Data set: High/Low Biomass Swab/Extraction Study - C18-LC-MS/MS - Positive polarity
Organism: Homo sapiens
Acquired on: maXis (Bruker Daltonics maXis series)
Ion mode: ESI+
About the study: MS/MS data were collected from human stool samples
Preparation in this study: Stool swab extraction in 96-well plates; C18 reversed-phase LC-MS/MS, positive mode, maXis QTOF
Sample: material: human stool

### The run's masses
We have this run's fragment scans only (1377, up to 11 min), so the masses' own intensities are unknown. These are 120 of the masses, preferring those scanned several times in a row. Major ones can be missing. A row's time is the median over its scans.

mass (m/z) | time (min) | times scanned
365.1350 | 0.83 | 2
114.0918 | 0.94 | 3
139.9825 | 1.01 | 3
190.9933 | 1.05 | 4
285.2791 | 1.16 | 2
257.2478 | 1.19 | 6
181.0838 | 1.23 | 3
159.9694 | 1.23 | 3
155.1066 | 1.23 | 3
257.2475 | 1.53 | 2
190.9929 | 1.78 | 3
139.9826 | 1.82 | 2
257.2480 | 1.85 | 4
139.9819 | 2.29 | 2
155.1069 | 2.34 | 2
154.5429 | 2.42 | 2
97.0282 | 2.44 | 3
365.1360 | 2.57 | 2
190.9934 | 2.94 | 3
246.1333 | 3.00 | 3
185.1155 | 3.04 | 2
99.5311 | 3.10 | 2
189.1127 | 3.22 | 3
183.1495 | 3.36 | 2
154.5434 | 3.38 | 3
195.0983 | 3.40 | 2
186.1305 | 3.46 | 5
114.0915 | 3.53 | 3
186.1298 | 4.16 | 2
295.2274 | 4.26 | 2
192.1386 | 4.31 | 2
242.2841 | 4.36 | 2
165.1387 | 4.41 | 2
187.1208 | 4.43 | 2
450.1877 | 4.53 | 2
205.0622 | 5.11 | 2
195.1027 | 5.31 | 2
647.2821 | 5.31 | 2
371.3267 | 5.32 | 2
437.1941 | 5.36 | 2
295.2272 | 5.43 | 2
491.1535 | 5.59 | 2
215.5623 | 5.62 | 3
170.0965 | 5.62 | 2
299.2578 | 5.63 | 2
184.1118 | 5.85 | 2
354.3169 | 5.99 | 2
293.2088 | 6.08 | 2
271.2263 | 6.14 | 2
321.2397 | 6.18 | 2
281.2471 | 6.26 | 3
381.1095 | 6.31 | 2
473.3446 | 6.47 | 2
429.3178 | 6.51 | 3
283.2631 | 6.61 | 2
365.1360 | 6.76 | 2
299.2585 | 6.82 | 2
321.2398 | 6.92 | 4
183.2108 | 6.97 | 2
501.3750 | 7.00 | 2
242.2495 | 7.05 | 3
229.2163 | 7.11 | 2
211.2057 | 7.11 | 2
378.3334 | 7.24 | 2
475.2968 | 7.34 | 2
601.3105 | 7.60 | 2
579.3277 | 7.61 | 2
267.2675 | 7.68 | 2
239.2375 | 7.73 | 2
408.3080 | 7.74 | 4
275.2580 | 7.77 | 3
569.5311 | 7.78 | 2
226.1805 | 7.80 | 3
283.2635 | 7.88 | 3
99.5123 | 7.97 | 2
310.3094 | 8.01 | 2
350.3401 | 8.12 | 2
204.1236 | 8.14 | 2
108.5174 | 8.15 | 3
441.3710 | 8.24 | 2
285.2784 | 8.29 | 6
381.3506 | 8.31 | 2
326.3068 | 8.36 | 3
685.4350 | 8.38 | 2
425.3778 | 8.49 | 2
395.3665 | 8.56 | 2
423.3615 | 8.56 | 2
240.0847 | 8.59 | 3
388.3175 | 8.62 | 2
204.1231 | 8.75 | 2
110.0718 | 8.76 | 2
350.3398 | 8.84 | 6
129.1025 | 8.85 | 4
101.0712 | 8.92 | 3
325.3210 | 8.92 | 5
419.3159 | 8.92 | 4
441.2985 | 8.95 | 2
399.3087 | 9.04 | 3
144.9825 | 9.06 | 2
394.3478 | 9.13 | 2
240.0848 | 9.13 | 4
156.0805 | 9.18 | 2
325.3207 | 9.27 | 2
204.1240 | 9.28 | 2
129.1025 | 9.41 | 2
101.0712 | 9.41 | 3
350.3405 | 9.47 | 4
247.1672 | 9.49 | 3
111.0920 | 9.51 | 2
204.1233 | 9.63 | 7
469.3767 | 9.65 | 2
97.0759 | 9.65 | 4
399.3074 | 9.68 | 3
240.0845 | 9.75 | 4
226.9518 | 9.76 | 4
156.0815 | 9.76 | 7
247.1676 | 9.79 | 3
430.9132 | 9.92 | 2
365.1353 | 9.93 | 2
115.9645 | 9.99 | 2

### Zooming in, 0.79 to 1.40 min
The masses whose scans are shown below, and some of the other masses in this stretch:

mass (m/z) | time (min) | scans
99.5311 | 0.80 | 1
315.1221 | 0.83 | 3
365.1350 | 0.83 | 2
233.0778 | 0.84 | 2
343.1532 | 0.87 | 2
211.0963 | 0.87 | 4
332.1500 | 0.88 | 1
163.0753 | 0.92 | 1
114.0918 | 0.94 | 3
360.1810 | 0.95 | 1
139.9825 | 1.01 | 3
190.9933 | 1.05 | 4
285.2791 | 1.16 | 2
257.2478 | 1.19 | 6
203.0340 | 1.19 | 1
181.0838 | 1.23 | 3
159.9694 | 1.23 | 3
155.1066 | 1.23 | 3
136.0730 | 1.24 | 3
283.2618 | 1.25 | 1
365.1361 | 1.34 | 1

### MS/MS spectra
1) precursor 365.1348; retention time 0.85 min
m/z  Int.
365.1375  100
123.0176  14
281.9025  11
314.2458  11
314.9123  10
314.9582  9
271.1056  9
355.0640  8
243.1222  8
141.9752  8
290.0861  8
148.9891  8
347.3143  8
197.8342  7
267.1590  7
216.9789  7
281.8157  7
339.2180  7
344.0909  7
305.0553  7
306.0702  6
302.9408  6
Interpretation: Ion formula probably C20H22NaO5+. This ion alone may not settle the call.

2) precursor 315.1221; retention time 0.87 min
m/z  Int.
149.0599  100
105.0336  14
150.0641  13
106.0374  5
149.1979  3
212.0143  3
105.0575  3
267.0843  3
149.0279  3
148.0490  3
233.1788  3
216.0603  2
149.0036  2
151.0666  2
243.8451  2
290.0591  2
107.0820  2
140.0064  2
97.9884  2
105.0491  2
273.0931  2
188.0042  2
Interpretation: [M+H]+ of C18H18O5; a weak lead is Diethylene glycol dibenzoate, O=C(OCCOCCOC(=O)c1ccccc1)c1ccccc1 or something close to it. This scan alone may not settle the call.
Peaks:
- 105.0336: C7H5O+
- 149.0599: C9H9O2+ (loss of C9H10O3)
Ranked candidates for C18H18O5 [M+H]+:
- 0.35 Diethylene glycol dibenzoate, O=C(OCCOCCOC(=O)c1ccccc1)c1ccccc1
- 0.65 not listed

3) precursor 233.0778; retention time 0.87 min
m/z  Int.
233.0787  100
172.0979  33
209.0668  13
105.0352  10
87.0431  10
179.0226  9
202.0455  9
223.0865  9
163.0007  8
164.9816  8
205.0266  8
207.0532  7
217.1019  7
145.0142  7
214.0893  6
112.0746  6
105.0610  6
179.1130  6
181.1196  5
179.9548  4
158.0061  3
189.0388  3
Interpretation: Ion formula probably C11H14NaO4+. This ion alone may not settle the call.

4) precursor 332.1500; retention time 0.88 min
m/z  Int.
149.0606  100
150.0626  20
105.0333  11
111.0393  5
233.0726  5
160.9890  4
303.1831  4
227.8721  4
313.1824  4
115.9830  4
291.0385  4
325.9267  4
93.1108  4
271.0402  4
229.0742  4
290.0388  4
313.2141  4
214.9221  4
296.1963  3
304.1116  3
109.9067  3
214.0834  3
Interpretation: Ion formula probably C18H22NO5+. This scan alone may not settle the call.
Peaks:
- 105.0333: C7H5O+
- 149.0606: C9H9O2+ (loss of C9H13NO3)

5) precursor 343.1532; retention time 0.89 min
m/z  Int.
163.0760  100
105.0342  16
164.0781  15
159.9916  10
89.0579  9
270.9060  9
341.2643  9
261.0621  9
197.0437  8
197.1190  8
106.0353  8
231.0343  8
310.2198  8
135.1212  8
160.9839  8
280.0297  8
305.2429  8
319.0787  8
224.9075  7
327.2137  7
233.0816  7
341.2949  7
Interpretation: [M+H]+ of C20H22O5; probably Di(propylene glycol) dibenzoate, CC(COCC(C)OC(=O)c1ccccc1)OC(=O)c1ccccc1 or a near isomer.
Peaks:
- 105.0342: C7H5O+
- 163.0760: C10H11O2+ (loss of C10H12O3)
- 197.0437: C9H9O5+ (loss of C11H14)
- 197.1190: C11H17O3+ (loss of C9H6O2)
- 233.0816: C13H13O4+ (loss of C7H10O)
Ranked candidates for C20H22O5 [M+H]+:
- 0.43 Di(propylene glycol) dibenzoate, CC(COCC(C)OC(=O)c1ccccc1)OC(=O)c1ccccc1
- 0.03 2-(2-benzoyloxypropoxy)propyl benzoate, CC(COC(=O)c1ccccc1)OCC(C)OC(=O)c1ccccc1
- 0.54 not listed

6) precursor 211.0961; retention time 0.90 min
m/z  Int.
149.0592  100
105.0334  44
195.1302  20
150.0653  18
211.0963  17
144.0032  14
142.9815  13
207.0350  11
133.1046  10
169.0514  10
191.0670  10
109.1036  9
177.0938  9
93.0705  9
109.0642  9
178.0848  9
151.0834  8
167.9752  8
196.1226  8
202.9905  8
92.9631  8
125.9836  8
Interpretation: Ion formula probably C11H15O4+.
Peaks:
- 93.0705: C7H9+ (loss of C4H6O4)
- 105.0334: C7H5O+ (loss of C4H10O3)
- 109.0642: C7H9O+ (loss of C4H6O3)
- 149.0592: C9H9O2+ (loss of C2H6O2)
- 211.0963: precursor
Ranked candidates for C11H14O4 [M+H]+:
- 0.38 2-(2-Hydroxyethoxy)ethyl benzoate, O=C(OCCOCCO)c1ccccc1
- 0.62 not listed

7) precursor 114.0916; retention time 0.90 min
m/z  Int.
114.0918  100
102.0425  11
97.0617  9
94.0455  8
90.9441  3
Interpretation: The ion is C6H12NO+.

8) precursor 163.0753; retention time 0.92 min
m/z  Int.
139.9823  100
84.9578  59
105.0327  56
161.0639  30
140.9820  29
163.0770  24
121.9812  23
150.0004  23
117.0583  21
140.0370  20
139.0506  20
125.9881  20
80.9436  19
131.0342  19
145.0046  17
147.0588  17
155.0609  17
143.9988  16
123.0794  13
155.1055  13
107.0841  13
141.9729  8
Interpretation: Ion formula probably C10H11O2+. This scan alone may not settle the call. Much of the strong signal is not assigned to this ion.

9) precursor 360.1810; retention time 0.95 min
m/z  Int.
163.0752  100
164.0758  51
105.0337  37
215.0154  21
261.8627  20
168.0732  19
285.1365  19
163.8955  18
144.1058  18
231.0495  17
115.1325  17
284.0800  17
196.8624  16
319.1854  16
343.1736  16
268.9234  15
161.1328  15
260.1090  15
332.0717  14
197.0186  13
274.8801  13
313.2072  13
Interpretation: Ion formula probably C20H26NO5+. Much of the strong signal is not assigned to this ion.

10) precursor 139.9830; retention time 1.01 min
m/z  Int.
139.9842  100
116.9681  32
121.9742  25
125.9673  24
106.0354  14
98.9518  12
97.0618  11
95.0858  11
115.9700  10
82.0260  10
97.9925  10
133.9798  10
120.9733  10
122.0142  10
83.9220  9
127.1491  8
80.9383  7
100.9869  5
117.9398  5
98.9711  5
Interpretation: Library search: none. Formula: undetermined.

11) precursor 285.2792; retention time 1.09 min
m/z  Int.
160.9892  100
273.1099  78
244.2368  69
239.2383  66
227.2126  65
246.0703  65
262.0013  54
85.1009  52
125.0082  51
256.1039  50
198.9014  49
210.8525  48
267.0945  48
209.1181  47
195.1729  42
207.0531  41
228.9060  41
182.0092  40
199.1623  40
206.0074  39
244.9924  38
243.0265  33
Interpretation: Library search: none. Formula: undetermined. Losses from the precursor: C2H6O to 239.2383. Fragments with one fitting formula: 85.1009 C6H13+.

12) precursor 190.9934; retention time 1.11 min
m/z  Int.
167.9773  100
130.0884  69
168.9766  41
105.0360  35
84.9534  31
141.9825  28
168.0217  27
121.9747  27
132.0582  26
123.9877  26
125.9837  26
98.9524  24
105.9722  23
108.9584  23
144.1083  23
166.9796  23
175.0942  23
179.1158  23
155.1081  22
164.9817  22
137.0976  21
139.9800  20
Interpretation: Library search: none. Formula: undetermined.

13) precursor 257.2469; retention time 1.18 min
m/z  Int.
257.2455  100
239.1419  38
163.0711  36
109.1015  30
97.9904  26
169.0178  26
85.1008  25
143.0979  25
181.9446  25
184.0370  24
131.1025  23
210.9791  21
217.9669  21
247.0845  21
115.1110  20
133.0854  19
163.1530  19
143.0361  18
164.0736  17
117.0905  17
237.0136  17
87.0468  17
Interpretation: Ion formula probably C16H33O2+. This scan alone may not settle the call. Much of the strong signal is not assigned to this ion.

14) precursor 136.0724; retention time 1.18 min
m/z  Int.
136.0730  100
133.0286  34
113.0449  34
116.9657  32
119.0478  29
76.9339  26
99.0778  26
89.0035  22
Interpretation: Ion formula probably C6H11NNaO+. This ion alone may not settle the call. Much of the strong signal is not assigned to this ion.

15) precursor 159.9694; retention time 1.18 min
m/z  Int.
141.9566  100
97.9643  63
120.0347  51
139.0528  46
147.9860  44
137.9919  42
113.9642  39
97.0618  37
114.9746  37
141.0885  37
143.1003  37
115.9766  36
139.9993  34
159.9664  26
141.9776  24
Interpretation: Ion formula probably C4H2NO4S+. The call may need more than this one scan. Much of the strong signal is not assigned to this ion.

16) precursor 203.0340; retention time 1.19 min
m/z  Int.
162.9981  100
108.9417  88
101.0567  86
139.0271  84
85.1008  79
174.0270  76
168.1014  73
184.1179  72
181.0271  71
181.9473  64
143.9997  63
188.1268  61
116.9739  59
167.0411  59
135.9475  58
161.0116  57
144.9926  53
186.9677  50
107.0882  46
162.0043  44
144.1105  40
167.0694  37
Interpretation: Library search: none. Formula: undetermined.

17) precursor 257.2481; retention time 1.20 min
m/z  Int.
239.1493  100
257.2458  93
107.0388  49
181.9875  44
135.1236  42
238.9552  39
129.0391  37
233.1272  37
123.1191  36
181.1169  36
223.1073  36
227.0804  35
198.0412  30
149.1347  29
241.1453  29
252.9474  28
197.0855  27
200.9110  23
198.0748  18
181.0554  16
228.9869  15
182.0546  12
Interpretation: Ion formula probably C16H33O2+. This scan alone may not settle the call. Much of the strong signal is not assigned to this ion.

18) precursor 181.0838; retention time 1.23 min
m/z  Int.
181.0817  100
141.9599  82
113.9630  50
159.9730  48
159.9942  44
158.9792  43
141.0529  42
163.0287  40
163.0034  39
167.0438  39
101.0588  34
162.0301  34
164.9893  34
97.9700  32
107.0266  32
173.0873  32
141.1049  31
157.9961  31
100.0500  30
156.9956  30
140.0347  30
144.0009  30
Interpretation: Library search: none. Formula: undetermined.

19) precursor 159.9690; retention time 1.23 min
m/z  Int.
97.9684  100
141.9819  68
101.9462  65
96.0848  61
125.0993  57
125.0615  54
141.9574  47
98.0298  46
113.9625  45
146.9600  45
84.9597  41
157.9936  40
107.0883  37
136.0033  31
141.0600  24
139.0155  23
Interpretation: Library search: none. Formula: undetermined. Losses from the precursor: H2O to 141.9574, CH2O2 to 113.9625.

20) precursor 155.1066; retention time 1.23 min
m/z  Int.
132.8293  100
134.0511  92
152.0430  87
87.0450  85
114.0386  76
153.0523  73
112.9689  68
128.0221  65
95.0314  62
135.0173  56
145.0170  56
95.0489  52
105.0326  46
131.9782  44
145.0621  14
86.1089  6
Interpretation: Ion formula probably C9H15O2+. This scan alone may not settle the call. Much of the strong signal is not assigned to this ion.

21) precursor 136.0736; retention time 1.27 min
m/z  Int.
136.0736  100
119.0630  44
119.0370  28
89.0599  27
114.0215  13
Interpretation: Ion formula probably C6H11NNaO+. This ion alone may not settle the call.

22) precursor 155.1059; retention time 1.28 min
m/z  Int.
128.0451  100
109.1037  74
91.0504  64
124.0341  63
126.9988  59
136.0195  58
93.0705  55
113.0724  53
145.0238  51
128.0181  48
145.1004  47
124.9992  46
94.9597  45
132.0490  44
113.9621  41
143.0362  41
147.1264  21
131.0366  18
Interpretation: Ion formula probably C9H15O2+. This scan alone may not settle the call. Much of the strong signal is not assigned to this ion.

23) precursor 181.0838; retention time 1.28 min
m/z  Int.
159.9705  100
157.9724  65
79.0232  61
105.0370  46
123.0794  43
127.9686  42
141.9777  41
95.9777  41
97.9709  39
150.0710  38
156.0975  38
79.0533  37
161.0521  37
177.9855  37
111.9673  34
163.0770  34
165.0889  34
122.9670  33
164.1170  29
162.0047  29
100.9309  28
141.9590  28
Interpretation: The ion is C8H14NaO3+. This ion alone may not settle the call. Much of the strong signal is not assigned to this ion.

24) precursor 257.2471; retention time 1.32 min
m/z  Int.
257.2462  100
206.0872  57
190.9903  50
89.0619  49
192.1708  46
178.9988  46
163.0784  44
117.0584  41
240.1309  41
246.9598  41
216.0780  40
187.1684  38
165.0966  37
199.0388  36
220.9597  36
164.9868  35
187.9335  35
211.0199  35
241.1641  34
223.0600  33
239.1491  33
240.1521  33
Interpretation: Ion formula probably C16H33O2+. This scan alone may not settle the call. Much of the strong signal is not assigned to this ion.

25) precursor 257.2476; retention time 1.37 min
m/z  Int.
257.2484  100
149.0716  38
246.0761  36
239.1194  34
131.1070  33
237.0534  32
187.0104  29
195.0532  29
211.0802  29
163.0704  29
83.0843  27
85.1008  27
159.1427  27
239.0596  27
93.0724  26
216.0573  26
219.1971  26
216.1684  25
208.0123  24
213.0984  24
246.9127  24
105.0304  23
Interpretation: Ion formula probably C16H33O2+. This scan alone may not settle the call. Much of the strong signal is not assigned to this ion.

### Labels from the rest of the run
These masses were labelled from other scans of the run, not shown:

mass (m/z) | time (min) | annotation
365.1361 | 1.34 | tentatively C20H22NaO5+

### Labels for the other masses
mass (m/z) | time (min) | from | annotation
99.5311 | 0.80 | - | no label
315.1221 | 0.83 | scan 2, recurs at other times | tentatively Diethylene glycol dibenzoate or an isomer, C18H18O5 [M+H]+, usually a lab contaminant (perhaps background, or a peak's tail)
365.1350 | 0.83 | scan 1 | tentatively C20H22NaO5+
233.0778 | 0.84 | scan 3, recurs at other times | tentatively C11H14NaO4+ (perhaps background, or a peak's tail)
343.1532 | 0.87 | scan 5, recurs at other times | likely Di(propylene glycol) dibenzoate or an isomer, C20H22O5 [M+H]+, usually a lab contaminant (perhaps background, or a peak's tail)
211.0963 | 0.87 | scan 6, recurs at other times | tentatively C11H15O4+ (perhaps background, or a peak's tail)
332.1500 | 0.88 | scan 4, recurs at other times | tentatively C18H22NO5+ (perhaps background, or a peak's tail)
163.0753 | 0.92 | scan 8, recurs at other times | tentatively C10H11O2+ (the spectrum may be mixed) (perhaps background, or a peak's tail)
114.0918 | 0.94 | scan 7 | probably C6H12NO+
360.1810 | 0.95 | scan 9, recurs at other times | tentatively C20H26NO5+ (the spectrum may be mixed) (perhaps background, or a peak's tail)
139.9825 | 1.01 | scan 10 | no label
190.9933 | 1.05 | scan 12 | no label
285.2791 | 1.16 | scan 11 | no label
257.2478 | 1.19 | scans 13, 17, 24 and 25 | tentatively C16H33O2+ (the spectrum may be mixed)
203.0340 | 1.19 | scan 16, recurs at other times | no label (perhaps background, or a peak's tail)
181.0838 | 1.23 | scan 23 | probably C8H14NaO3+ (the spectrum may be mixed)
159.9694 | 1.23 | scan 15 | tentatively C4H2NO4S+ (the spectrum may be mixed)
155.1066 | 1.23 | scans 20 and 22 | tentatively C9H15O2+ (the spectrum may be mixed)
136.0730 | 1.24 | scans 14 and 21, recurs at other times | tentatively C6H11NNaO+ (the spectrum may be mixed) (perhaps background, or a peak's tail)
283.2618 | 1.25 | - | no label